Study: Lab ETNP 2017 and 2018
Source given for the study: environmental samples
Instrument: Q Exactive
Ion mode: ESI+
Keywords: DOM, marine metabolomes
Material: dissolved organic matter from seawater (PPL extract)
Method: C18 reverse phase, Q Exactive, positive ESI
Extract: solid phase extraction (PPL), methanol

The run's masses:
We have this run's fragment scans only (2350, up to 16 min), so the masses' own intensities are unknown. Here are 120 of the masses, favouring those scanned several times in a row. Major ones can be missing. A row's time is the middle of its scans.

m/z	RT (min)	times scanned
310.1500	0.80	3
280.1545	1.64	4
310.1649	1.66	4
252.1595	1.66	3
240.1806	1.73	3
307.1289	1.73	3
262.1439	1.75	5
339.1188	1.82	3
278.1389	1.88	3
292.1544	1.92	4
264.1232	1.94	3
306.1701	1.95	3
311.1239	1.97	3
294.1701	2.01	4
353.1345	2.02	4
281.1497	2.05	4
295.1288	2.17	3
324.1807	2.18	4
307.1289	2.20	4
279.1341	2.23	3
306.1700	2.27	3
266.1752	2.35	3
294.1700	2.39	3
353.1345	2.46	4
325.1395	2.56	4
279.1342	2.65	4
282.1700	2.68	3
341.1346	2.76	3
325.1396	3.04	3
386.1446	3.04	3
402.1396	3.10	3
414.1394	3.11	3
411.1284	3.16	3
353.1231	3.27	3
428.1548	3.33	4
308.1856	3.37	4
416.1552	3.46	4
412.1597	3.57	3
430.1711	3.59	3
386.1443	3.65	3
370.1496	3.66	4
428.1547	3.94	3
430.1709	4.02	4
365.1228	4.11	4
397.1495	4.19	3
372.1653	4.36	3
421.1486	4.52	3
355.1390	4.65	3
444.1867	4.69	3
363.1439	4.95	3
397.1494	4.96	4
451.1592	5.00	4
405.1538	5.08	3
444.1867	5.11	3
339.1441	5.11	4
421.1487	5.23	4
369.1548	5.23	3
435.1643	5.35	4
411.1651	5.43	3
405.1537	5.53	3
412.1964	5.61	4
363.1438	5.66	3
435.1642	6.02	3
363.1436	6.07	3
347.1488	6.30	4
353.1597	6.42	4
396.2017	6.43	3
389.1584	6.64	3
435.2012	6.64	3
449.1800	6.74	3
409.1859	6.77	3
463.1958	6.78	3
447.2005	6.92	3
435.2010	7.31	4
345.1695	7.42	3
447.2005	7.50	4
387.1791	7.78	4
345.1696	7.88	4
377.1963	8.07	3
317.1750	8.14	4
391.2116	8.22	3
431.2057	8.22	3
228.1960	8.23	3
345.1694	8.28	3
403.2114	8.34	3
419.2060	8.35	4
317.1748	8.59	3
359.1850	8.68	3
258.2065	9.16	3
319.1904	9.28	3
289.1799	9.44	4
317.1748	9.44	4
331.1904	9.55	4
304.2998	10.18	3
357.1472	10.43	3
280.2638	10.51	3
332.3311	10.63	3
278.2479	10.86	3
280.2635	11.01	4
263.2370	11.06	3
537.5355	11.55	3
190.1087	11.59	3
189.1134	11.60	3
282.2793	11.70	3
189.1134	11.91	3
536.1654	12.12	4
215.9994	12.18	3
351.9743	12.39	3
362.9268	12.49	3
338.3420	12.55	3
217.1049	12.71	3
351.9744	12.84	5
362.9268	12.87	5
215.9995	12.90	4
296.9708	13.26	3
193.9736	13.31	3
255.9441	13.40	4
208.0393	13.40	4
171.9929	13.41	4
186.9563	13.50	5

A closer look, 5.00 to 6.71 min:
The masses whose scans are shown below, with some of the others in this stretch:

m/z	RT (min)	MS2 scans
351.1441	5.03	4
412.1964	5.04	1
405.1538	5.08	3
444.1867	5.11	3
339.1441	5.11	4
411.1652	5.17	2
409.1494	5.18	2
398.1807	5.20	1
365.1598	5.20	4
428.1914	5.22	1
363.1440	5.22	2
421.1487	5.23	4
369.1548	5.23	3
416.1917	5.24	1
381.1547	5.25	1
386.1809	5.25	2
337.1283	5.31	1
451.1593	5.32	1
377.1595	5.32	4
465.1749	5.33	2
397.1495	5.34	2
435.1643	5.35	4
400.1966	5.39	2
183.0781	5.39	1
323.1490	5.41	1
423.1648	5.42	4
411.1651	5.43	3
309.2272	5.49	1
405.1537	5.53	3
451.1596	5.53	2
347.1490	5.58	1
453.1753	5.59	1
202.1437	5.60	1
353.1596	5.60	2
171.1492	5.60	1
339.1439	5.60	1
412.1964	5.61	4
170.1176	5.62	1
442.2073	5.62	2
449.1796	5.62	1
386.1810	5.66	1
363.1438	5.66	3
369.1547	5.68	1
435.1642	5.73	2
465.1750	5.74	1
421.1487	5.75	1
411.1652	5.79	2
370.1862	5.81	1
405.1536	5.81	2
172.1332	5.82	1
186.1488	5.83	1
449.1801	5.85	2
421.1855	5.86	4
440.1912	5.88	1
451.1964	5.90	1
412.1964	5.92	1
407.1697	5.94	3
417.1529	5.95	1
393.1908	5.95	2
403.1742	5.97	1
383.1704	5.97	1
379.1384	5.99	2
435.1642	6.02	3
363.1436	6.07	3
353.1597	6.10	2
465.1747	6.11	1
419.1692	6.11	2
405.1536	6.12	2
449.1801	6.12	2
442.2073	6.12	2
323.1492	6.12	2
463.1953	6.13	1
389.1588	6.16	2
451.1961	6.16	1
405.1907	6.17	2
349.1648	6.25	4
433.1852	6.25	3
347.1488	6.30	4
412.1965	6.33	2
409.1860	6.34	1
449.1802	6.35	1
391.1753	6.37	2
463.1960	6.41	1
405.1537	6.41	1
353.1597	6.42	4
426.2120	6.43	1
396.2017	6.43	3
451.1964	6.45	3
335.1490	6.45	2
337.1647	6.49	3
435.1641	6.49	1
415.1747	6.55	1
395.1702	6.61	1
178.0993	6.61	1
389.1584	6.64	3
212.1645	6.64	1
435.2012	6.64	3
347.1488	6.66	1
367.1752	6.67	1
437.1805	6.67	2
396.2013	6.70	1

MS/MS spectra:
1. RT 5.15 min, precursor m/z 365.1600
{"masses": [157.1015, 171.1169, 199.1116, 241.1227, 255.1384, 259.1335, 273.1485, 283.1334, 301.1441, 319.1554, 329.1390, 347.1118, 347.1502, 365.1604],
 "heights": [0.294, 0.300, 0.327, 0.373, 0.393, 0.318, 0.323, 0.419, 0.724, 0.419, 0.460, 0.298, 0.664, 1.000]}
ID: Composition C19H25O7+; not identified further. Estimated probability 1.00.
Annotated peaks:
- 157.1015: C12H13+
- 171.1169: C13H15+
- 199.1116: C14H15O+
- 241.1227: C16H17O2+
- 255.1384: C17H19O2+
- 259.1335: C16H19O3+
- 273.1485: C17H21O3+ (C2H4O4 lost)
- 283.1334: C18H19O3+
- 301.1441: C18H21O4+ (CH2O2 + H2O lost)
- 329.1390: C19H21O5+ (2 H2O lost)
- 347.1502: C19H23O6+ (H2O lost)
- 365.1604: precursor

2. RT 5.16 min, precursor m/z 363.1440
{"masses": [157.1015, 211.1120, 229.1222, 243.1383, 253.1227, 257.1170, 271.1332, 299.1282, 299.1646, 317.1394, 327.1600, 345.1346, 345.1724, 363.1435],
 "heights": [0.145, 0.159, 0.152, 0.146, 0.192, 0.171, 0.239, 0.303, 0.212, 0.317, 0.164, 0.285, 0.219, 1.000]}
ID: Composition C19H23O7+; not identified further. Possibly formed in the source. Estimated probability 0.99.
Annotated peaks:
- 157.1015: C12H13+
- 211.1120: C15H15O+
- 229.1222: C15H17O2+
- 243.1383: C16H19O2+
- 253.1227: C17H17O2+
- 257.1170: C16H17O3+
- 271.1332: C17H19O3+ (C2H4O4 lost)
- 299.1282: C18H19O4+ (CH2O2 + H2O lost)
- 317.1394: C18H21O5+ (CH2O2 lost)
- 345.1346: C19H21O6+ (H2O lost)
- 363.1435: precursor

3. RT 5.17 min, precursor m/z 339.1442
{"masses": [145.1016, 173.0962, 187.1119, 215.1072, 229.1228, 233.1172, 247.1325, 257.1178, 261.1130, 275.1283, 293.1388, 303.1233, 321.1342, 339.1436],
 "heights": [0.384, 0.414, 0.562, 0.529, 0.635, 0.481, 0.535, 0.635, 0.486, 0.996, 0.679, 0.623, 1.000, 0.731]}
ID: C17H23O7+; most likely C17H22O7 as [M+H]+. No structure assigned. Estimated probability 0.97.
Annotated peaks:
- 145.1016: C11H13+
- 173.0962: C12H13O+
- 187.1119: C13H15O+
- 215.1072: C14H15O2+
- 229.1228: C15H17O2+
- 233.1172: C14H17O3+
- 247.1325: C15H19O3+ (C2H4O4 lost)
- 257.1178: C16H17O3+
- 261.1130: C15H17O4+ (C2H6O3 lost)
- 275.1283: C16H19O4+ (CH2O2 + H2O lost)
- 293.1388: C16H21O5+ (CH2O2 lost)
- 303.1233: C17H19O5+ (2 H2O lost)
- 321.1342: C17H21O6+ (H2O lost)
- 339.1436: precursor

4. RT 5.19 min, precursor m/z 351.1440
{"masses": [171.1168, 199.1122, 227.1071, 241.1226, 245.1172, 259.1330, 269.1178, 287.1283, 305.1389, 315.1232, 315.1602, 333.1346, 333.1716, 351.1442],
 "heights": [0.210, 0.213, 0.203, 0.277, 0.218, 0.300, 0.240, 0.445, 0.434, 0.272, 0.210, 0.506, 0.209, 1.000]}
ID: Composition C18H23O7+; not identified further. Estimated probability 1.00.
Annotated peaks:
- 171.1168: C13H15+
- 199.1122: C14H15O+
- 227.1071: C15H15O2+
- 241.1226: C16H17O2+
- 245.1172: C15H17O3+
- 259.1330: C16H19O3+ (C2H4O4 lost)
- 269.1178: C17H17O3+
- 287.1283: C17H19O4+ (CH2O2 + H2O lost)
- 305.1389: C17H21O5+ (CH2O2 lost)
- 315.1232: C18H19O5+ (2 H2O lost)
- 333.1346: C18H21O6+ (H2O lost)
- 351.1442: precursor

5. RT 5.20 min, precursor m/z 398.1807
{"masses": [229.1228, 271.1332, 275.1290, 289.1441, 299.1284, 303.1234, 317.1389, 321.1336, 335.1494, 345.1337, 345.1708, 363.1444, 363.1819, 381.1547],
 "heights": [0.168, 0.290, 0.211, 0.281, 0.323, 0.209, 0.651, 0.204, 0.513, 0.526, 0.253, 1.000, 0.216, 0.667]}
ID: C19H28NO8+; most likely C19H24O8 as [M+NH4]+. No structure assigned. Estimated probability 0.97.
Annotated peaks:
- 229.1228: C15H17O2+
- 271.1332: C17H19O3+
- 275.1290: C16H19O4+
- 289.1441: C17H21O4+
- 299.1284: C18H19O4+
- 303.1234: C17H19O5+
- 317.1389: C18H21O5+
- 321.1336: C17H21O6+ (C2H7NO2 lost)
- 335.1494: C18H23O6+ (CH5NO2 lost)
- 345.1337: C19H21O6+ (2 H2O + NH3 lost)
- 363.1444: C19H23O7+ (H2O + NH3 lost)
- 381.1547: C19H25O8+ (NH3 lost)

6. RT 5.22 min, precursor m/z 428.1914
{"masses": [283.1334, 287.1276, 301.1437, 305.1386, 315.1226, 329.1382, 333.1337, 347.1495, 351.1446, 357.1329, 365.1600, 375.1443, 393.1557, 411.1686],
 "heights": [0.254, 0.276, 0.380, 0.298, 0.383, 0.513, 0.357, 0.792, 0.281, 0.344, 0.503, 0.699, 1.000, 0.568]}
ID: C20H30NO9+; most likely C20H26O9 as [M+NH4]+. No structure assigned. Estimated probability 0.98.
Annotated peaks:
- 283.1334: C18H19O3+
- 287.1276: C17H19O4+
- 301.1437: C18H21O4+
- 305.1386: C17H21O5+
- 315.1226: C18H19O5+
- 329.1382: C19H21O5+
- 333.1337: C18H21O6+
- 347.1495: C19H23O6+
- 351.1446: C18H23O7+ (C2H7NO2 lost)
- 357.1329: C20H21O6+
- 365.1600: C19H25O7+ (CH5NO2 lost)
- 375.1443: C20H23O7+ (2 H2O + NH3 lost)
- 393.1557: C20H25O8+ (H2O + NH3 lost)

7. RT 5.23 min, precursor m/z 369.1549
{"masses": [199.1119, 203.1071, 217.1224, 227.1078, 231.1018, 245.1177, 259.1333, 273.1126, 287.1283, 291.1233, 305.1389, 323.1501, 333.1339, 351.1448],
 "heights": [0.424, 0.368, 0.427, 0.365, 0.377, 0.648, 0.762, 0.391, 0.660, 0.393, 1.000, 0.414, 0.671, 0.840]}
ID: C18H25O8+; most likely C18H24O8 as [M+H]+. No structure assigned. Estimated probability 0.96.
Annotated peaks:
- 199.1119: C14H15O+
- 203.1071: C13H15O2+
- 217.1224: C14H17O2+
- 227.1078: C15H15O2+
- 231.1018: C14H15O3+
- 245.1177: C15H17O3+
- 259.1333: C16H19O3+
- 273.1126: C16H17O4+
- 287.1283: C17H19O4+
- 291.1233: C16H19O5+ (C2H6O3 lost)
- 305.1389: C17H21O5+ (CH2O2 + H2O lost)
- 323.1501: C17H23O6+ (CH2O2 lost)
- 333.1339: C18H21O6+ (2 H2O lost)
- 351.1448: C18H23O7+ (H2O lost)

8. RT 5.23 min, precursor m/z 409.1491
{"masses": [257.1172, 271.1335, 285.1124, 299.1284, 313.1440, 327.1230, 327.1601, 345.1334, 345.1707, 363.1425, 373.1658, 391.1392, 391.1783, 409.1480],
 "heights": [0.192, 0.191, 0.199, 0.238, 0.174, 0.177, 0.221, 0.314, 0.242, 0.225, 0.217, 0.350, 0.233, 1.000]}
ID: Tentative composition C20H25O9+. Estimated probability 0.87.
Annotated peaks:
- 257.1172: C16H17O3+
- 271.1335: C17H19O3+
- 285.1124: C17H17O4+
- 299.1284: C18H19O4+
- 313.1440: C19H21O4+ (CH4O5 lost)
- 327.1230: C19H19O5+
- 345.1334: C19H21O6+ (CH2O2 + H2O lost)
- 391.1392: C20H23O8+ (H2O lost)
- 409.1480: precursor

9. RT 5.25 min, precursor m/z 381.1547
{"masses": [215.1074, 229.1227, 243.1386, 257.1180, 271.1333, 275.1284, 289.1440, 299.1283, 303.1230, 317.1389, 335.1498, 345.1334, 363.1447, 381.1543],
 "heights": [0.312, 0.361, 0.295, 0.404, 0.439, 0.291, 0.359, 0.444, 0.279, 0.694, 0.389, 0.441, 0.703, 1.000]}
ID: Composition C19H25O8+; not identified further. Estimated probability 1.00.
Annotated peaks:
- 215.1074: C14H15O2+
- 229.1227: C15H17O2+
- 243.1386: C16H19O2+
- 257.1180: C16H17O3+
- 271.1333: C17H19O3+
- 275.1284: C16H19O4+
- 289.1440: C17H21O4+ (C2H4O4 lost)
- 299.1283: C18H19O4+
- 303.1230: C17H19O5+ (C2H6O3 lost)
- 317.1389: C18H21O5+ (CH2O2 + H2O lost)
- 335.1498: C18H23O6+ (CH2O2 lost)
- 345.1334: C19H21O6+ (2 H2O lost)
- 363.1447: C19H23O7+ (H2O lost)
- 381.1543: precursor

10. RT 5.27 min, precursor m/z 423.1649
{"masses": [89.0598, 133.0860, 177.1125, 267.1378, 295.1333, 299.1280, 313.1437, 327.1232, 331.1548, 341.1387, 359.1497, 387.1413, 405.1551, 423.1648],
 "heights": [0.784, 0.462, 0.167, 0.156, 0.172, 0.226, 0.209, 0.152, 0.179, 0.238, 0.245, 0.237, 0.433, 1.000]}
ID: C21H27O9+; most likely C21H26O9 as [M+H]+. No structure assigned. Estimated probability 0.97.
Annotated peaks:
- 89.0598: C4H9O2+
- 133.0860: C6H13O3+
- 177.1125: C8H17O4+
- 267.1378: C18H19O2+
- 295.1333: C19H19O3+
- 299.1280: C18H19O4+
- 313.1437: C19H21O4+
- 327.1232: C19H19O5+
- 331.1548: C19H23O5+ (C2H4O4 lost)
- 341.1387: C20H21O5+
- 359.1497: C20H23O6+ (CH2O2 + H2O lost)
- 405.1551: C21H25O8+ (H2O lost)
- 423.1648: precursor

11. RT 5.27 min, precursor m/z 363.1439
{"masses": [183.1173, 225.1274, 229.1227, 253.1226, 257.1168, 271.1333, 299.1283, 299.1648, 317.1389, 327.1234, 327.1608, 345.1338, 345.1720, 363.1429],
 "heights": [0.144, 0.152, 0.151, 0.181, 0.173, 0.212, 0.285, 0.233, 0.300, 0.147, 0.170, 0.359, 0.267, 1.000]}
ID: Composition C19H23O7+; not identified further. Estimated probability 0.99.
Annotated peaks:
- 183.1173: C14H15+
- 225.1274: C16H17O+
- 229.1227: C15H17O2+
- 253.1226: C17H17O2+
- 257.1168: C16H17O3+
- 271.1333: C17H19O3+ (C2H4O4 lost)
- 299.1283: C18H19O4+ (CH2O2 + H2O lost)
- 317.1389: C18H21O5+ (CH2O2 lost)
- 327.1234: C19H19O5+ (2 H2O lost)
- 345.1338: C19H21O6+ (H2O lost)
- 363.1429: precursor

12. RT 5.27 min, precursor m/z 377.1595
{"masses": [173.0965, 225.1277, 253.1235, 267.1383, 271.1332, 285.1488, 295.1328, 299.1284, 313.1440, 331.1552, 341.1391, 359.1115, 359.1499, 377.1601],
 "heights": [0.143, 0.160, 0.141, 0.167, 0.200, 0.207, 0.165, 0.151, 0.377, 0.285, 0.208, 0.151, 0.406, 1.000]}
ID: Composition C20H25O7+; not identified further. Estimated probability 1.00.
Annotated peaks:
- 173.0965: C12H13O+
- 225.1277: C16H17O+
- 253.1235: C17H17O2+
- 267.1383: C18H19O2+
- 271.1332: C17H19O3+
- 285.1488: C18H21O3+ (C2H4O4 lost)
- 295.1328: C19H19O3+
- 299.1284: C18H19O4+ (C2H6O3 lost)
- 313.1440: C19H21O4+ (CH2O2 + H2O lost)
- 331.1552: C19H23O5+ (CH2O2 lost)
- 341.1391: C20H21O5+ (2 H2O lost)
- 359.1499: C20H23O6+ (H2O lost)
- 377.1601: precursor

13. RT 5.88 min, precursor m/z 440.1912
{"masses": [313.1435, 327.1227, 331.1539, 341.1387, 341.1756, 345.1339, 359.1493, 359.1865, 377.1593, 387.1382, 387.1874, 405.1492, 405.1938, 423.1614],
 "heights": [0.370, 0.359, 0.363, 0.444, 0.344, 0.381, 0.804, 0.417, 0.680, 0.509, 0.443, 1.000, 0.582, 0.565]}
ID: C21H30NO9+; most likely C21H26O9 as [M+NH4]+. No structure assigned. Estimated probability 0.93.
Annotated peaks:
- 313.1435: C19H21O4+
- 327.1227: C19H19O5+
- 331.1539: C19H23O5+
- 341.1387: C20H21O5+
- 345.1339: C19H21O6+
- 359.1493: C20H23O6+
- 377.1593: C20H25O7+ (CH5NO2 lost)

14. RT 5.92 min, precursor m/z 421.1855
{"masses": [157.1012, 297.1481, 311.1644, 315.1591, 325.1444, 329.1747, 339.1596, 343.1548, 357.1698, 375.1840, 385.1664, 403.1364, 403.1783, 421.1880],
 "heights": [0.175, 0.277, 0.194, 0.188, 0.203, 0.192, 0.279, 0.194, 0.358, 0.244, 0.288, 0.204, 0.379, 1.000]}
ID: C22H29O8+; most likely C22H28O8 as [M+H]+. No structure assigned. Estimated probability 0.89.
Annotated peaks:
- 157.1012: C12H13+
- 297.1481: C19H21O3+
- 311.1644: C20H23O3+
- 315.1591: C19H23O4+
- 325.1444: C20H21O4+
- 329.1747: C20H25O4+ (C2H4O4 lost)
- 339.1596: C21H23O4+
- 343.1548: C20H23O5+ (C2H6O3 lost)
- 357.1698: C21H25O5+ (CH2O2 + H2O lost)
- 421.1880: precursor

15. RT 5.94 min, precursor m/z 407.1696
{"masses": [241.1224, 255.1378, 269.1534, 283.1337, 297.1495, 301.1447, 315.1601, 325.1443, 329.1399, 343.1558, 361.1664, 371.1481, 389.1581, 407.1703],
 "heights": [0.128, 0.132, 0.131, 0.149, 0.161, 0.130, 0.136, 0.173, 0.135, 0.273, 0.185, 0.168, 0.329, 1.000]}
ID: C21H27O8+; most likely C21H26O8 as [M+H]+. No structure assigned. Estimated probability 0.74.
Annotated peaks:
- 241.1224: C16H17O2+
- 255.1378: C17H19O2+
- 269.1534: C18H21O2+
- 283.1337: C18H19O3+
- 297.1495: C19H21O3+
- 301.1447: C18H21O4+
- 315.1601: C19H23O4+ (C2H4O4 lost)
- 325.1443: C20H21O4+
- 371.1481: C21H23O6+ (2 H2O lost)
- 407.1703: precursor

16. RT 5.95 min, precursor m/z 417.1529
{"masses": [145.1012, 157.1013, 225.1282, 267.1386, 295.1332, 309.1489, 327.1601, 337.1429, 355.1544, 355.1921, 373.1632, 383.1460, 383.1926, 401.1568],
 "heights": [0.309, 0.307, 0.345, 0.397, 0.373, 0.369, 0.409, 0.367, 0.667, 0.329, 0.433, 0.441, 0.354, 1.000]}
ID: Tentative composition C20H26NaO8+. This ion alone may not settle the call. Estimated probability 0.71.
Annotated peaks:
- 145.1012: C11H13+
- 157.1013: C12H13+
- 225.1282: C16H17O+
- 267.1386: C18H19O2+
- 295.1332: C19H19O3+
- 373.1632: C19H26NaO6+ (CO2 lost)

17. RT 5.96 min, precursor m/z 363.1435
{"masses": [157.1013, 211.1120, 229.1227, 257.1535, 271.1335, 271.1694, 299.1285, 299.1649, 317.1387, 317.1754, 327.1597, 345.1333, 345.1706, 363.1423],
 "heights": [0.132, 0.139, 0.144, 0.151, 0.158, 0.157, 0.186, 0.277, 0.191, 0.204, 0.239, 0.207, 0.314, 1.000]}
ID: C19H23O7+; most likely C19H22O7 as [M+H]+. No structure assigned. Estimated probability 0.91.
Annotated peaks:
- 157.1013: C12H13+
- 211.1120: C15H15O+
- 229.1227: C15H17O2+
- 257.1535: C17H21O2+
- 271.1335: C17H19O3+ (C2H4O4 lost)
- 299.1285: C18H19O4+ (CH2O2 + H2O lost)
- 317.1387: C18H21O5+ (CH2O2 lost)
- 345.1333: C19H21O6+ (H2O lost)
- 363.1423: precursor

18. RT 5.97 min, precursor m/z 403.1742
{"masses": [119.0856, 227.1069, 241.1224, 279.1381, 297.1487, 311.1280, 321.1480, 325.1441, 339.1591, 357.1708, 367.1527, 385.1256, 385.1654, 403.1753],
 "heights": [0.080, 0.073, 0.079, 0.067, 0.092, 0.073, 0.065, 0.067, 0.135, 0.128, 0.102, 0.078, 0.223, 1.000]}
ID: Tentative composition C22H27O7+. Estimated probability 0.54.
Annotated peaks:
- 119.0856: C9H11+
- 227.1069: C15H15O2+
- 241.1224: C16H17O2+
- 279.1381: C19H19O2+
- 297.1487: C19H21O3+
- 311.1280: C19H19O4+ (C3H8O3 lost)
- 321.1480: C21H21O3+
- 325.1441: C20H21O4+ (C2H6O3 lost)
- 339.1591: C21H23O4+ (CH2O2 + H2O lost)
- 357.1708: C21H25O5+ (CH2O2 lost)
- 385.1654: C22H25O6+ (H2O lost)
- 403.1753: precursor

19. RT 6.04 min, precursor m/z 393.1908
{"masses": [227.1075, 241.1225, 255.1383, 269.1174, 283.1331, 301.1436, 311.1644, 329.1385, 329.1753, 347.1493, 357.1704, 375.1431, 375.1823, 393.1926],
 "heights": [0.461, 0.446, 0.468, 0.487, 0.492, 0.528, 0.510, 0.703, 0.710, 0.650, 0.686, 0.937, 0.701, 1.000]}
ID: C21H29O7+; most likely C21H28O7 as [M+H]+. No structure assigned. Estimated probability 0.89.
Annotated peaks:
- 227.1075: C15H15O2+
- 241.1225: C16H17O2+
- 255.1383: C17H19O2+
- 283.1331: C18H19O3+
- 301.1436: C18H21O4+ (C3H8O3 lost)
- 311.1644: C20H23O3+
- 329.1385: C19H21O5+
- 329.1753: C20H25O4+ (CH2O2 + H2O lost)
- 347.1493: C19H23O6+ (C2H6O lost)
- 357.1704: C21H25O5+ (2 H2O lost)
- 393.1926: precursor

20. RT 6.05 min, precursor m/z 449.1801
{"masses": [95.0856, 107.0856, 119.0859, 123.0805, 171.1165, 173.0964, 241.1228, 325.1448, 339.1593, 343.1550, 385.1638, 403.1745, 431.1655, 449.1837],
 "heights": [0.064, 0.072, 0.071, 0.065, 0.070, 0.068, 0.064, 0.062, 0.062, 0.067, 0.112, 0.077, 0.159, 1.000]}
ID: Tentative composition C23H29O9+. A better scan would help confirm this. Estimated probability 0.81.
Annotated peaks:
- 95.0856: C7H11+
- 107.0856: C8H11+
- 119.0859: C9H11+
- 123.0805: C8H11O+
- 171.1165: C13H15+
- 173.0964: C12H13O+
- 241.1228: C16H17O2+
- 325.1448: C20H21O4+
- 339.1593: C21H23O4+
- 343.1550: C20H23O5+
- 385.1638: C22H25O6+ (CH2O2 + H2O lost)
- 403.1745: C22H27O7+ (CH2O2 lost)
- 449.1837: precursor

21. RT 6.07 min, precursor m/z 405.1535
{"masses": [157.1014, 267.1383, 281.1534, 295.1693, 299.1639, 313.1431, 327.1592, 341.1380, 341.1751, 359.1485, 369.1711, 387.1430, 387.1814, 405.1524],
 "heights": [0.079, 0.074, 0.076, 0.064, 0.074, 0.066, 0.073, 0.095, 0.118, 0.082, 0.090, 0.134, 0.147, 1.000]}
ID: Tentative composition C21H25O8+. A better scan would help confirm this. Estimated probability 0.78.
Annotated peaks:
- 157.1014: C12H13+
- 267.1383: C18H19O2+
- 281.1534: C19H21O2+
- 299.1639: C19H23O3+
- 313.1431: C19H21O4+ (C2H4O4 lost)
- 327.1592: C20H23O4+ (CH2O4 lost)
- 341.1380: C20H21O5+ (CH2O2 + H2O lost)
- 359.1485: C20H23O6+ (CH2O2 lost)
- 387.1430: C21H23O7+ (H2O lost)
- 405.1524: precursor

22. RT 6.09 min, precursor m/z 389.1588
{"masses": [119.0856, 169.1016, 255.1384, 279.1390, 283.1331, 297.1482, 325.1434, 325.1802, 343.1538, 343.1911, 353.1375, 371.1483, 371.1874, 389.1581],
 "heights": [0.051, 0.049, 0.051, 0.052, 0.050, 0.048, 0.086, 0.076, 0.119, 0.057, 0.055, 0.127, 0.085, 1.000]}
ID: Tentative composition C21H25O7+. A better scan would help confirm this. Estimated probability 0.85.
Annotated peaks:
- 119.0856: C9H11+
- 169.1016: C13H13+
- 255.1384: C17H19O2+
- 279.1390: C19H19O2+
- 283.1331: C18H19O3+
- 297.1482: C19H21O3+ (C2H4O4 lost)
- 325.1434: C20H21O4+ (CH2O2 + H2O lost)
- 343.1538: C20H23O5+ (CH2O2 lost)
- 371.1483: C21H23O6+ (H2O lost)
- 389.1581: precursor

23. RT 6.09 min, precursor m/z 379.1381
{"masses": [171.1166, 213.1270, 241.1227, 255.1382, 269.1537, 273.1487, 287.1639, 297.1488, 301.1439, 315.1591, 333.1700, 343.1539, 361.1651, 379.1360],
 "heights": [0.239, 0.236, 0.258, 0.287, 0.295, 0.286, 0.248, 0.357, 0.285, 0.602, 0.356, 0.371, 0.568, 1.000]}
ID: By mass alone: 171.1166 C13H15+.

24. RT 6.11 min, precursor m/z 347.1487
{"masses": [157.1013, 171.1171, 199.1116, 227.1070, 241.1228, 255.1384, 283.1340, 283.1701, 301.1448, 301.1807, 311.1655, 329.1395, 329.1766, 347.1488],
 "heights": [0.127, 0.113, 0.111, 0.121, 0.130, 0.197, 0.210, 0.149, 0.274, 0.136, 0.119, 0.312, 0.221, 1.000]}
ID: C19H23O6+; most likely C19H22O6 as [M+H]+. No structure assigned. Estimated probability 0.78.
Candidates for C19H22O6 [M+H]+, with the chance of each:
- Gibberellic acid, C=C1CC23CC1(O)CCC2C12C=CC(O)C(C)(C(=O)O1)C2C3C(=O)O, p=0.17
- Ponalactone A, CC(C)C1OC(=O)C=C2C1=CC1OC(=O)C3(C)C(O)C4OC4C2(C)C13, p=0.06
- not listed, p=0.77
Annotated peaks:
- 157.1013: C12H13+
- 171.1171: C13H15+
- 199.1116: C14H15O+
- 227.1070: C15H15O2+
- 241.1228: C16H17O2+
- 255.1384: C17H19O2+ (C2H4O4 lost)
- 283.1340: C18H19O3+ (CH2O2 + H2O lost)
- 329.1395: C19H21O5+ (H2O lost)
- 347.1488: precursor

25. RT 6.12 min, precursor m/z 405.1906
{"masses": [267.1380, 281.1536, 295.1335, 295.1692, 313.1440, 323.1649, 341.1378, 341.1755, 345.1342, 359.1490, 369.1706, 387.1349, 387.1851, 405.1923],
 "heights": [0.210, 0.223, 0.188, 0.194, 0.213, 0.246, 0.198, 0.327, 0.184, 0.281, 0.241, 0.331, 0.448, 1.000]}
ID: C22H29O7+; most likely C22H28O7 as [M+H]+. No structure assigned. Estimated probability 0.83.
Annotated peaks:
- 267.1380: C18H19O2+
- 281.1536: C19H21O2+
- 295.1335: C19H19O3+
- 295.1692: C20H23O2+
- 313.1440: C19H21O4+ (C3H8O3 lost)
- 323.1649: C21H23O3+
- 341.1378: C20H21O5+
- 341.1755: C21H25O4+ (CH2O2 + H2O lost)
- 345.1342: C19H21O6+ (C3H8O lost)
- 359.1490: C20H23O6+ (C2H6O lost)
- 369.1706: C22H25O5+ (2 H2O lost)
- 405.1923: precursor

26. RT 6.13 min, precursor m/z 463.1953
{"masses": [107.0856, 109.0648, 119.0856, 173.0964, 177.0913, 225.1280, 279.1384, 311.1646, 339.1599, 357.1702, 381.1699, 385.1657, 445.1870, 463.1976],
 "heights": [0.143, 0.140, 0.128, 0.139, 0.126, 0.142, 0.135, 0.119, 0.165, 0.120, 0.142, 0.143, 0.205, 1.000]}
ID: Composition C24H31O9+; not identified further. A better scan would help confirm this. Estimated probability 0.94.
Annotated peaks:
- 107.0856: C8H11+
- 109.0648: C7H9O+
- 119.0856: C9H11+
- 173.0964: C12H13O+
- 177.0913: C11H13O2+
- 225.1280: C16H17O+
- 279.1384: C19H19O2+
- 311.1646: C20H23O3+
- 339.1599: C21H23O4+
- 357.1702: C21H25O5+
- 381.1699: C23H25O5+
- 385.1657: C22H25O6+ (C2H6O3 lost)
- 445.1870: C24H29O8+ (H2O lost)
- 463.1976: precursor

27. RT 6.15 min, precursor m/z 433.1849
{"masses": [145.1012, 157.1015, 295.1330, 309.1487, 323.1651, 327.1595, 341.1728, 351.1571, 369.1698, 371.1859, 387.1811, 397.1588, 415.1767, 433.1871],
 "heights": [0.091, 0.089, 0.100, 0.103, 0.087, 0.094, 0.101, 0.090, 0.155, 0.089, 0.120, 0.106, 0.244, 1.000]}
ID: Tentative composition C23H29O8+. Estimated probability 0.75.
Annotated peaks:
- 145.1012: C11H13+
- 157.1015: C12H13+
- 295.1330: C19H19O3+
- 309.1487: C20H21O3+
- 323.1651: C21H23O3+
- 327.1595: C20H23O4+
- 369.1698: C22H25O5+ (CH2O2 + H2O lost)
- 371.1859: C22H27O5+ (CH2O3 lost)
- 387.1811: C22H27O6+ (CH2O2 lost)
- 415.1767: C23H27O7+ (H2O lost)
- 433.1871: precursor

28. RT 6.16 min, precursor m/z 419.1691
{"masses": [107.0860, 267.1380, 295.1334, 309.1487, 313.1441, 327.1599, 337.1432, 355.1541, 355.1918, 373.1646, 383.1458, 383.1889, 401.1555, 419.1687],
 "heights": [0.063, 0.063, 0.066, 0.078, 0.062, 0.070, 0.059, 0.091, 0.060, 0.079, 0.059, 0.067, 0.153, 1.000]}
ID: Tentative composition C22H27O8+. Estimated probability 0.73.
Annotated peaks:
- 107.0860: C8H11+
- 267.1380: C18H19O2+
- 295.1334: C19H19O3+
- 309.1487: C20H21O3+
- 313.1441: C19H21O4+
- 327.1599: C20H23O4+ (C2H4O4 lost)
- 337.1432: C21H21O4+
- 355.1541: C21H23O5+ (CH2O2 + H2O lost)
- 373.1646: C21H25O6+ (CH2O2 lost)
- 419.1687: precursor

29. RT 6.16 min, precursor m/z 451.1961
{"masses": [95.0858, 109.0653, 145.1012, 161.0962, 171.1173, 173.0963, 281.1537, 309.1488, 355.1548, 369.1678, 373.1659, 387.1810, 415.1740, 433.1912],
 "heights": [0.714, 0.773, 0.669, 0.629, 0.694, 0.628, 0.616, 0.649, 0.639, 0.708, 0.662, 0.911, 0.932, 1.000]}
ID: Tentative composition C23H31O9+. Estimated probability 0.81.
Annotated peaks:
- 95.0858: C7H11+
- 109.0653: C7H9O+
- 145.1012: C11H13+
- 161.0962: C11H13O+
- 171.1173: C13H15+
- 173.0963: C12H13O+
- 281.1537: C19H21O2+
- 309.1488: C20H21O3+
- 355.1548: C21H23O5+
- 373.1659: C21H25O6+ (C2H6O3 lost)
- 387.1810: C22H27O6+ (CH2O2 + H2O lost)

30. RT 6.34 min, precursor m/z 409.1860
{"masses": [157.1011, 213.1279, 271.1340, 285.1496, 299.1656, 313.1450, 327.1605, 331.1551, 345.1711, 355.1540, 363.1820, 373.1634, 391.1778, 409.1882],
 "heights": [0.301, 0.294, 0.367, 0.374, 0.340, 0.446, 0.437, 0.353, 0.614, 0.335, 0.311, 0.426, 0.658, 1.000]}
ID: C21H29O8+; most likely C21H28O8 as [M+H]+. No structure assigned. Estimated probability 0.93.
Annotated peaks:
- 157.1011: C12H13+
- 213.1279: C15H17O+
- 271.1340: C17H19O3+
- 285.1496: C18H21O3+
- 331.1551: C19H23O5+ (C2H6O3 lost)
- 345.1711: C20H25O5+ (CH2O2 + H2O lost)
- 355.1540: C21H23O5+ (3 H2O lost)
- 409.1882: precursor

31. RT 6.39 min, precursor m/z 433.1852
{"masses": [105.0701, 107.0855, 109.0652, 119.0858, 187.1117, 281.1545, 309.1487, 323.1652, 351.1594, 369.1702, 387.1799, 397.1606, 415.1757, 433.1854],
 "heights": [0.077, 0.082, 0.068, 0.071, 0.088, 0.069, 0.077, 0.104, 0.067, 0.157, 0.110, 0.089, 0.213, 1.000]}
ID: Composition C23H29O8+; not identified further. Estimated probability 0.91.
Annotated peaks:
- 105.0701: C8H9+
- 107.0855: C8H11+
- 109.0652: C7H9O+
- 119.0858: C9H11+
- 187.1117: C13H15O+
- 281.1545: C19H21O2+
- 309.1487: C20H21O3+
- 323.1652: C21H23O3+
- 351.1594: C22H23O4+
- 369.1702: C22H25O5+ (CH2O2 + H2O lost)
- 387.1799: C22H27O6+ (CH2O2 lost)
- 415.1757: C23H27O7+ (H2O lost)
- 433.1854: precursor

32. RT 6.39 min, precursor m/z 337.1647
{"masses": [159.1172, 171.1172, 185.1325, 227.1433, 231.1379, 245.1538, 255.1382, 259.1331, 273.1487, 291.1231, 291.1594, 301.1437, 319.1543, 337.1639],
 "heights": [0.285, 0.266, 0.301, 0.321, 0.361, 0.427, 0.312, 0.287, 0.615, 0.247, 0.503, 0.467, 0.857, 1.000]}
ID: C18H25O6+; most likely C18H24O6 as [M+H]+. No structure assigned. Estimated probability 0.97.
Annotated peaks:
- 159.1172: C12H15+
- 171.1172: C13H15+
- 185.1325: C14H17+
- 227.1433: C16H19O+
- 231.1379: C15H19O2+
- 245.1538: C16H21O2+ (C2H4O4 lost)
- 255.1382: C17H19O2+
- 259.1331: C16H19O3+ (C2H6O3 lost)
- 273.1487: C17H21O3+ (CH2O2 + H2O lost)
- 291.1231: C16H19O5+ (C2H6O lost)
- 291.1594: C17H23O4+ (CH2O2 lost)
- 301.1437: C18H21O4+ (2 H2O lost)
- 319.1543: C18H23O5+ (H2O lost)
- 337.1639: precursor

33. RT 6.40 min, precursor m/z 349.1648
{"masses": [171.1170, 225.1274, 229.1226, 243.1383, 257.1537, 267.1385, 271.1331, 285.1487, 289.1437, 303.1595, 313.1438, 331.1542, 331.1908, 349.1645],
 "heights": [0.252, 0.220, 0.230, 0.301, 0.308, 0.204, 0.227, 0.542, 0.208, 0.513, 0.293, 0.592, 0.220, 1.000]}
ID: Composition C19H25O6+; not identified further. Estimated probability 1.00.
Annotated peaks:
- 171.1170: C13H15+
- 225.1274: C16H17O+
- 229.1226: C15H17O2+
- 243.1383: C16H19O2+
- 257.1537: C17H21O2+ (C2H4O4 lost)
- 267.1385: C18H19O2+
- 271.1331: C17H19O3+ (C2H6O3 lost)
- 285.1487: C18H21O3+ (CH2O2 + H2O lost)
- 289.1437: C17H21O4+ (C2H4O2 lost)
- 303.1595: C18H23O4+ (CH2O2 lost)
- 313.1438: C19H21O4+ (2 H2O lost)
- 331.1542: C19H23O5+ (H2O lost)
- 349.1645: precursor

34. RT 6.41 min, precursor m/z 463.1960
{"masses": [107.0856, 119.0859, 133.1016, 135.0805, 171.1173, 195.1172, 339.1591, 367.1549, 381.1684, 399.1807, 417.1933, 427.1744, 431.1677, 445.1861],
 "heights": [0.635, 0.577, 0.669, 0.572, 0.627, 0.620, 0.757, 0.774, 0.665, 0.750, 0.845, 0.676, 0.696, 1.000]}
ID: Composition C24H31O9+; not identified further. Estimated probability 0.99.
Annotated peaks:
- 107.0856: C8H11+
- 119.0859: C9H11+
- 133.1016: C10H13+
- 135.0805: C9H11O+
- 171.1173: C13H15+
- 195.1172: C15H15+
- 339.1591: C21H23O4+
- 367.1549: C22H23O5+
- 399.1807: C23H27O6+ (CH2O2 + H2O lost)
- 427.1744: C24H27O7+ (2 H2O lost)
- 445.1861: C24H29O8+ (H2O lost)

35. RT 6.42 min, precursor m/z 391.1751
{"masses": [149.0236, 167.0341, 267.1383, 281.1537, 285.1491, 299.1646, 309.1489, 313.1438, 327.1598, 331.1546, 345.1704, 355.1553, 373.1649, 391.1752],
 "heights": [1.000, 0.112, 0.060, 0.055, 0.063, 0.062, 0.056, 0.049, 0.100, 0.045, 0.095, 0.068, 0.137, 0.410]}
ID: Composition C21H27O7+; not identified further. Estimated probability 1.00.
Annotated peaks:
- 149.0236: C8H5O3+
- 167.0341: C8H7O4+
- 267.1383: C18H19O2+
- 281.1537: C19H21O2+
- 285.1491: C18H21O3+
- 299.1646: C19H23O3+ (C2H4O4 lost)
- 309.1489: C20H21O3+
- 313.1438: C19H21O4+ (C2H6O3 lost)
- 327.1598: C20H23O4+ (CH2O2 + H2O lost)
- 331.1546: C19H23O5+ (C2H4O2 lost)
- 345.1704: C20H25O5+ (CH2O2 lost)
- 355.1553: C21H23O5+ (2 H2O lost)
- 373.1649: C21H25O6+ (H2O lost)
- 391.1752: precursor

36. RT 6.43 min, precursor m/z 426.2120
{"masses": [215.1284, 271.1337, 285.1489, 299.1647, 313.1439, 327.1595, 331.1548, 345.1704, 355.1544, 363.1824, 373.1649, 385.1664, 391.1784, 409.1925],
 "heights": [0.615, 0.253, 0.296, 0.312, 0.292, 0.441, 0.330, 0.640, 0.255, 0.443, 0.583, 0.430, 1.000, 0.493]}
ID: C21H32NO8+; most likely C21H28O8 as [M+NH4]+. No structure assigned. Estimated probability 0.95.
Annotated peaks:
- 215.1284: C11H19O4+
- 285.1489: C18H21O3+
- 299.1647: C19H23O3+
- 313.1439: C19H21O4+
- 327.1595: C20H23O4+
- 331.1548: C19H23O5+
- 345.1704: C20H25O5+
- 355.1544: C21H23O5+
- 373.1649: C21H25O6+ (2 H2O + NH3 lost)

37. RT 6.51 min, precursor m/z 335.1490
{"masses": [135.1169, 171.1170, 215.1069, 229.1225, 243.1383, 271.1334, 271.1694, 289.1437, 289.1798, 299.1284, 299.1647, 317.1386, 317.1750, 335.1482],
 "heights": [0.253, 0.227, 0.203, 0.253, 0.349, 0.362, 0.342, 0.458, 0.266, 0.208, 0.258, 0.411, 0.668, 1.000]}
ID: C18H23O6+; most likely C18H22O6 as [M+H]+. No structure assigned. Estimated probability 0.74.
Annotated peaks:
- 135.1169: C10H15+
- 171.1170: C13H15+
- 215.1069: C14H15O2+
- 229.1225: C15H17O2+
- 243.1383: C16H19O2+ (C2H4O4 lost)
- 271.1334: C17H19O3+ (CH2O2 + H2O lost)
- 289.1437: C17H21O4+ (CH2O2 lost)
- 299.1284: C18H19O4+ (2 H2O lost)
- 317.1386: C18H21O5+ (H2O lost)
- 335.1482: precursor

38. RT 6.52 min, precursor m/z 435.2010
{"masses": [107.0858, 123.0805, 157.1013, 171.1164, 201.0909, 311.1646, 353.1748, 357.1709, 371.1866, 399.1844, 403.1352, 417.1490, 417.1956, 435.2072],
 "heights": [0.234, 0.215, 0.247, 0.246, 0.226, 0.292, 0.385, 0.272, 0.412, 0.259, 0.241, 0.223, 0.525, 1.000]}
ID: Tentative composition C23H31O8+. Estimated probability 0.81.
Candidates for C23H30O8 [M+H]+, with the chance of each:
- COC(=O)C1CC(OC(C)=O)C(=O)C2C1(C)CCC1C(O)OC(c3ccoc3)CC12C, p=0.13
- not listed, p=0.87
Annotated peaks:
- 107.0858: C8H11+
- 123.0805: C8H11O+
- 157.1013: C12H13+
- 171.1164: C13H15+
- 201.0909: C13H13O2+
- 311.1646: C20H23O3+
- 353.1748: C22H25O4+
- 357.1709: C21H25O5+ (C2H6O3 lost)
- 371.1866: C22H27O5+ (CH2O2 + H2O lost)

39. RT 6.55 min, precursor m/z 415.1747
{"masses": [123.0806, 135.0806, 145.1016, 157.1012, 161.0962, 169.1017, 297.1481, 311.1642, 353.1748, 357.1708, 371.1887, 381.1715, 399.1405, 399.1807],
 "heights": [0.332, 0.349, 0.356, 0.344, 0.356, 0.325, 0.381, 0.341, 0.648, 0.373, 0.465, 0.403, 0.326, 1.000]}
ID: Tentative composition C23H27O7+. Possibly formed in the source. Estimated probability 0.57.
Annotated peaks:
- 123.0806: C8H11O+
- 135.0806: C9H11O+
- 145.1016: C11H13+
- 157.1012: C12H13+
- 161.0962: C11H13O+
- 169.1017: C13H13+
- 297.1481: C19H21O3+
- 311.1642: C20H23O3+
- 353.1748: C22H25O4+ (CH2O3 lost)
- 357.1708: C21H25O5+ (C2H2O2 lost)

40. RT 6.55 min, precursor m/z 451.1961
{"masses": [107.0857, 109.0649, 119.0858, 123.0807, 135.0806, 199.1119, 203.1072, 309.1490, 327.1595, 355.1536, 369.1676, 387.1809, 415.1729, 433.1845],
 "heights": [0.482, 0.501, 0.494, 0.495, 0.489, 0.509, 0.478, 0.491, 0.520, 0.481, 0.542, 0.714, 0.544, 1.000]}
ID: C23H31O9+; most likely C23H30O9 as [M+H]+. No structure assigned. Estimated probability 0.83.
Annotated peaks:
- 107.0857: C8H11+
- 109.0649: C7H9O+
- 119.0858: C9H11+
- 123.0807: C8H11O+
- 135.0806: C9H11O+
- 199.1119: C14H15O+
- 203.1072: C13H15O2+
- 309.1490: C20H21O3+
- 327.1595: C20H23O4+
- 355.1536: C21H23O5+
- 387.1809: C22H27O6+ (CH2O2 + H2O lost)

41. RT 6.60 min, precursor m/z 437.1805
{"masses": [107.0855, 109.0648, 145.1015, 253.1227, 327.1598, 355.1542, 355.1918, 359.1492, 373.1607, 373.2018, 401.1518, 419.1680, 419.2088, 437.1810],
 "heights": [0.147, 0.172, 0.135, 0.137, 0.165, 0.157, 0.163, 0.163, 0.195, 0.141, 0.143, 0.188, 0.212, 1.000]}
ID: C22H29O9+; most likely C22H28O9 as [M+H]+. No structure assigned. Estimated probability 0.85. Likely class: Prenol lipids.
Annotated peaks:
- 107.0855: C8H11+
- 109.0648: C7H9O+
- 145.1015: C11H13+
- 253.1227: C17H17O2+
- 327.1598: C20H23O4+
- 355.1542: C21H23O5+
- 359.1492: C20H23O6+ (C2H6O3 lost)
- 437.1810: precursor

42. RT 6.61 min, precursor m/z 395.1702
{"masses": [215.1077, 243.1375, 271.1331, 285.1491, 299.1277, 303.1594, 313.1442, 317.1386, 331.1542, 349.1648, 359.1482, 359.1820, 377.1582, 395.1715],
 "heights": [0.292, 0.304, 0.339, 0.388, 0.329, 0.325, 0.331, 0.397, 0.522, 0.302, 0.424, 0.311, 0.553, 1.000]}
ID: C20H27O8+; most likely C20H26O8 as [M+H]+. No structure assigned. Estimated probability 0.97.
Annotated peaks:
- 215.1077: C14H15O2+
- 243.1375: C16H19O2+
- 271.1331: C17H19O3+
- 285.1491: C18H21O3+
- 299.1277: C18H19O4+
- 303.1594: C18H23O4+ (C2H4O4 lost)
- 313.1442: C19H21O4+
- 317.1386: C18H21O5+ (C2H6O3 lost)
- 331.1542: C19H23O5+ (CH2O2 + H2O lost)
- 349.1648: C19H25O6+ (CH2O2 lost)
- 359.1482: C20H23O6+ (2 H2O lost)
- 395.1715: precursor

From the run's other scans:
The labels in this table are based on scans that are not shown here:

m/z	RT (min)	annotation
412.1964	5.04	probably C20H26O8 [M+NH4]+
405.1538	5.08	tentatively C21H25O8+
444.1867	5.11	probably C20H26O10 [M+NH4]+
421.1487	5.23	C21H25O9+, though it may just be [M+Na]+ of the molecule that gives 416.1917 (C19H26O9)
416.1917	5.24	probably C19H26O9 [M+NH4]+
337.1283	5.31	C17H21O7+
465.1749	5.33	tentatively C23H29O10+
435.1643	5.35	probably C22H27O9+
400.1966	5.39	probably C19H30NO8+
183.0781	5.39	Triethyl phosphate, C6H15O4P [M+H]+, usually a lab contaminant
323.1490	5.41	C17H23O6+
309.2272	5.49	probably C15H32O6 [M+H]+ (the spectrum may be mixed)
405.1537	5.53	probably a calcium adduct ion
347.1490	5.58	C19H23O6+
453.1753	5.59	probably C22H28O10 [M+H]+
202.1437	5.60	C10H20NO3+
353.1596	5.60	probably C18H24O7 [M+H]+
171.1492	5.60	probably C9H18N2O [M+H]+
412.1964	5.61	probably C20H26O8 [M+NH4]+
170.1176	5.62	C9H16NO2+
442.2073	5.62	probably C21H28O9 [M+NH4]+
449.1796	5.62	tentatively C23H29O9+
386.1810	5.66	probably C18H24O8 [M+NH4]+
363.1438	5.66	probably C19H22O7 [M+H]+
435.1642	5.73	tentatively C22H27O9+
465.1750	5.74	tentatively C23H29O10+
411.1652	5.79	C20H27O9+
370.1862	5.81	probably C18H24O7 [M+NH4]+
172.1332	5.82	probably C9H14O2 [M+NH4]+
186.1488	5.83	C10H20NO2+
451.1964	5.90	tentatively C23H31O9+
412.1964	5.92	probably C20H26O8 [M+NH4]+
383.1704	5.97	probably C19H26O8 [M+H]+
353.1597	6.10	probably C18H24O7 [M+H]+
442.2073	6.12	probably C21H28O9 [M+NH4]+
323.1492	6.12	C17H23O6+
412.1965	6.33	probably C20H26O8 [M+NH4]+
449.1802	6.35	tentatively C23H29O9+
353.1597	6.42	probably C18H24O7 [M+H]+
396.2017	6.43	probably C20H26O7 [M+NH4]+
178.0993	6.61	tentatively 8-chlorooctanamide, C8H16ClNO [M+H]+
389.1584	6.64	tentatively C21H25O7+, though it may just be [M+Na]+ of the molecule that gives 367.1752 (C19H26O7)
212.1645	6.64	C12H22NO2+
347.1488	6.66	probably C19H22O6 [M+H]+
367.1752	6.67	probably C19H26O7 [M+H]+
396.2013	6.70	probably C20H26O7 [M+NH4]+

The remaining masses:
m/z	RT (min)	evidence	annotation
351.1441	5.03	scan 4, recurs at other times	C18H23O7+ (perhaps background, or a peak's tail)
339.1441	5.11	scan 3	probably C17H22O7 [M+H]+
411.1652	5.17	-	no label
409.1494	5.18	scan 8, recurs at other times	tentatively C20H25O9+ (perhaps background, or a peak's tail)
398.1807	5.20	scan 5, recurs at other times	probably C19H24O8 [M+NH4]+ (perhaps background, or a peak's tail)
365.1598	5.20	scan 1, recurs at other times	C19H25O7+ (perhaps background, or a peak's tail)
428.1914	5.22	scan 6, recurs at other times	probably C20H26O9 [M+NH4]+ (perhaps background, or a peak's tail)
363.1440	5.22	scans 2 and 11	C19H23O7+
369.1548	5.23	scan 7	probably C18H24O8 [M+H]+
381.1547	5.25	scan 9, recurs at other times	C19H25O8+ (perhaps background, or a peak's tail)
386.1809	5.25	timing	probably [M+NH4]+ of the molecule that gives 369.1548 (C18H24O8)
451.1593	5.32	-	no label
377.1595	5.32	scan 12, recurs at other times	C20H25O7+ (perhaps background, or a peak's tail)
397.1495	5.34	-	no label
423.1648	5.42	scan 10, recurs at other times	probably C21H26O9 [M+H]+ (perhaps background, or a peak's tail)
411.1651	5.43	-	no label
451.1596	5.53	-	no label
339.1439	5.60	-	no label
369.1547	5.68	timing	probably [M+H]+ of the molecule that gives 386.1810 (C18H24O8)
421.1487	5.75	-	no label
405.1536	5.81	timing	probably [M+H-H2O]+ of the molecule that gives 440.1912 (C21H26O9)
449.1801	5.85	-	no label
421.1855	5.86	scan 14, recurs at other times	probably C22H28O8 [M+H]+ (perhaps background, or a peak's tail)
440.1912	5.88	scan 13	probably C21H26O9 [M+NH4]+
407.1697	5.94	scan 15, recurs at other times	probably C21H26O8 [M+H]+ (perhaps background, or a peak's tail)
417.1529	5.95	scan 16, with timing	probably [M+Na]+ of the molecule that gives 412.1964 (C20H26O8)
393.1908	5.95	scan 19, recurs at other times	probably C21H28O7 [M+H]+ (perhaps background, or a peak's tail)
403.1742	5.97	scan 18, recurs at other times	tentatively C22H27O7+ (perhaps background, or a peak's tail)
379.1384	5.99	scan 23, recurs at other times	no label (perhaps background, or a peak's tail)
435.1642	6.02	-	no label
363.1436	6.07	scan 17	probably C19H22O7 [M+H]+
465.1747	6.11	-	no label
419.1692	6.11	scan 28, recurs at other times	tentatively C22H27O8+ (perhaps background, or a peak's tail)
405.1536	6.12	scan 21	tentatively C21H25O8+
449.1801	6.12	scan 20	tentatively C23H29O9+
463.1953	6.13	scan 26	probably C24H31O9+
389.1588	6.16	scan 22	tentatively C21H25O7+
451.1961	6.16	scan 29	tentatively C23H31O9+
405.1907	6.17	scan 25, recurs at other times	probably C22H28O7 [M+H]+ (perhaps background, or a peak's tail)
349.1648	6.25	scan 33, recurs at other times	C19H25O6+ (perhaps background, or a peak's tail)
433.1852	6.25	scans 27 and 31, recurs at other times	tentatively C23H29O8+ (perhaps background, or a peak's tail)
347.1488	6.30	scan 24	probably C19H22O6 [M+H]+
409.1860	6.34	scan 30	probably C21H28O8 [M+H]+
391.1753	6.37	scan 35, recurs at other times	C21H27O7+ (perhaps background, or a peak's tail)
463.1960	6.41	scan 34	C24H31O9+
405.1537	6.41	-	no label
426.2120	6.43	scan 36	probably C21H28O8 [M+NH4]+
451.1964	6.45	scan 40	probably C23H30O9 [M+H]+
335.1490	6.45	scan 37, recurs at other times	probably C18H22O6 [M+H]+ (perhaps background, or a peak's tail)
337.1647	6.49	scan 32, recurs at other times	probably C18H24O6 [M+H]+ (perhaps background, or a peak's tail)
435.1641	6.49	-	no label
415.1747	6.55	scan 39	tentatively C23H27O7+
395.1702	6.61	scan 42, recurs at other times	probably C20H26O8 [M+H]+ (perhaps background, or a peak's tail)
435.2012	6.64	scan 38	tentatively C23H31O8+
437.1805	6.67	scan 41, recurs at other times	probably C22H28O9 [M+H]+ (perhaps background, or a peak's tail)

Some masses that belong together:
- At 5.23 min, 2 masses probably come from one molecule, C18H24O8: 369.1548 [M+H]+ and 386.1809 [M+NH4]+.
- At 5.66 min, 2 masses probably come from one molecule, C18H24O8: 386.1810 [M+NH4]+ and 369.1547 [M+H]+.
- At 5.88 min, 2 masses probably come from one molecule, C21H26O9: 440.1912 [M+NH4]+ and 405.1536 [M+H-H2O]+.
- At 5.92 min, 2 masses probably come from one molecule, C20H26O8: 412.1964 [M+NH4]+ and 417.1529 [M+Na]+.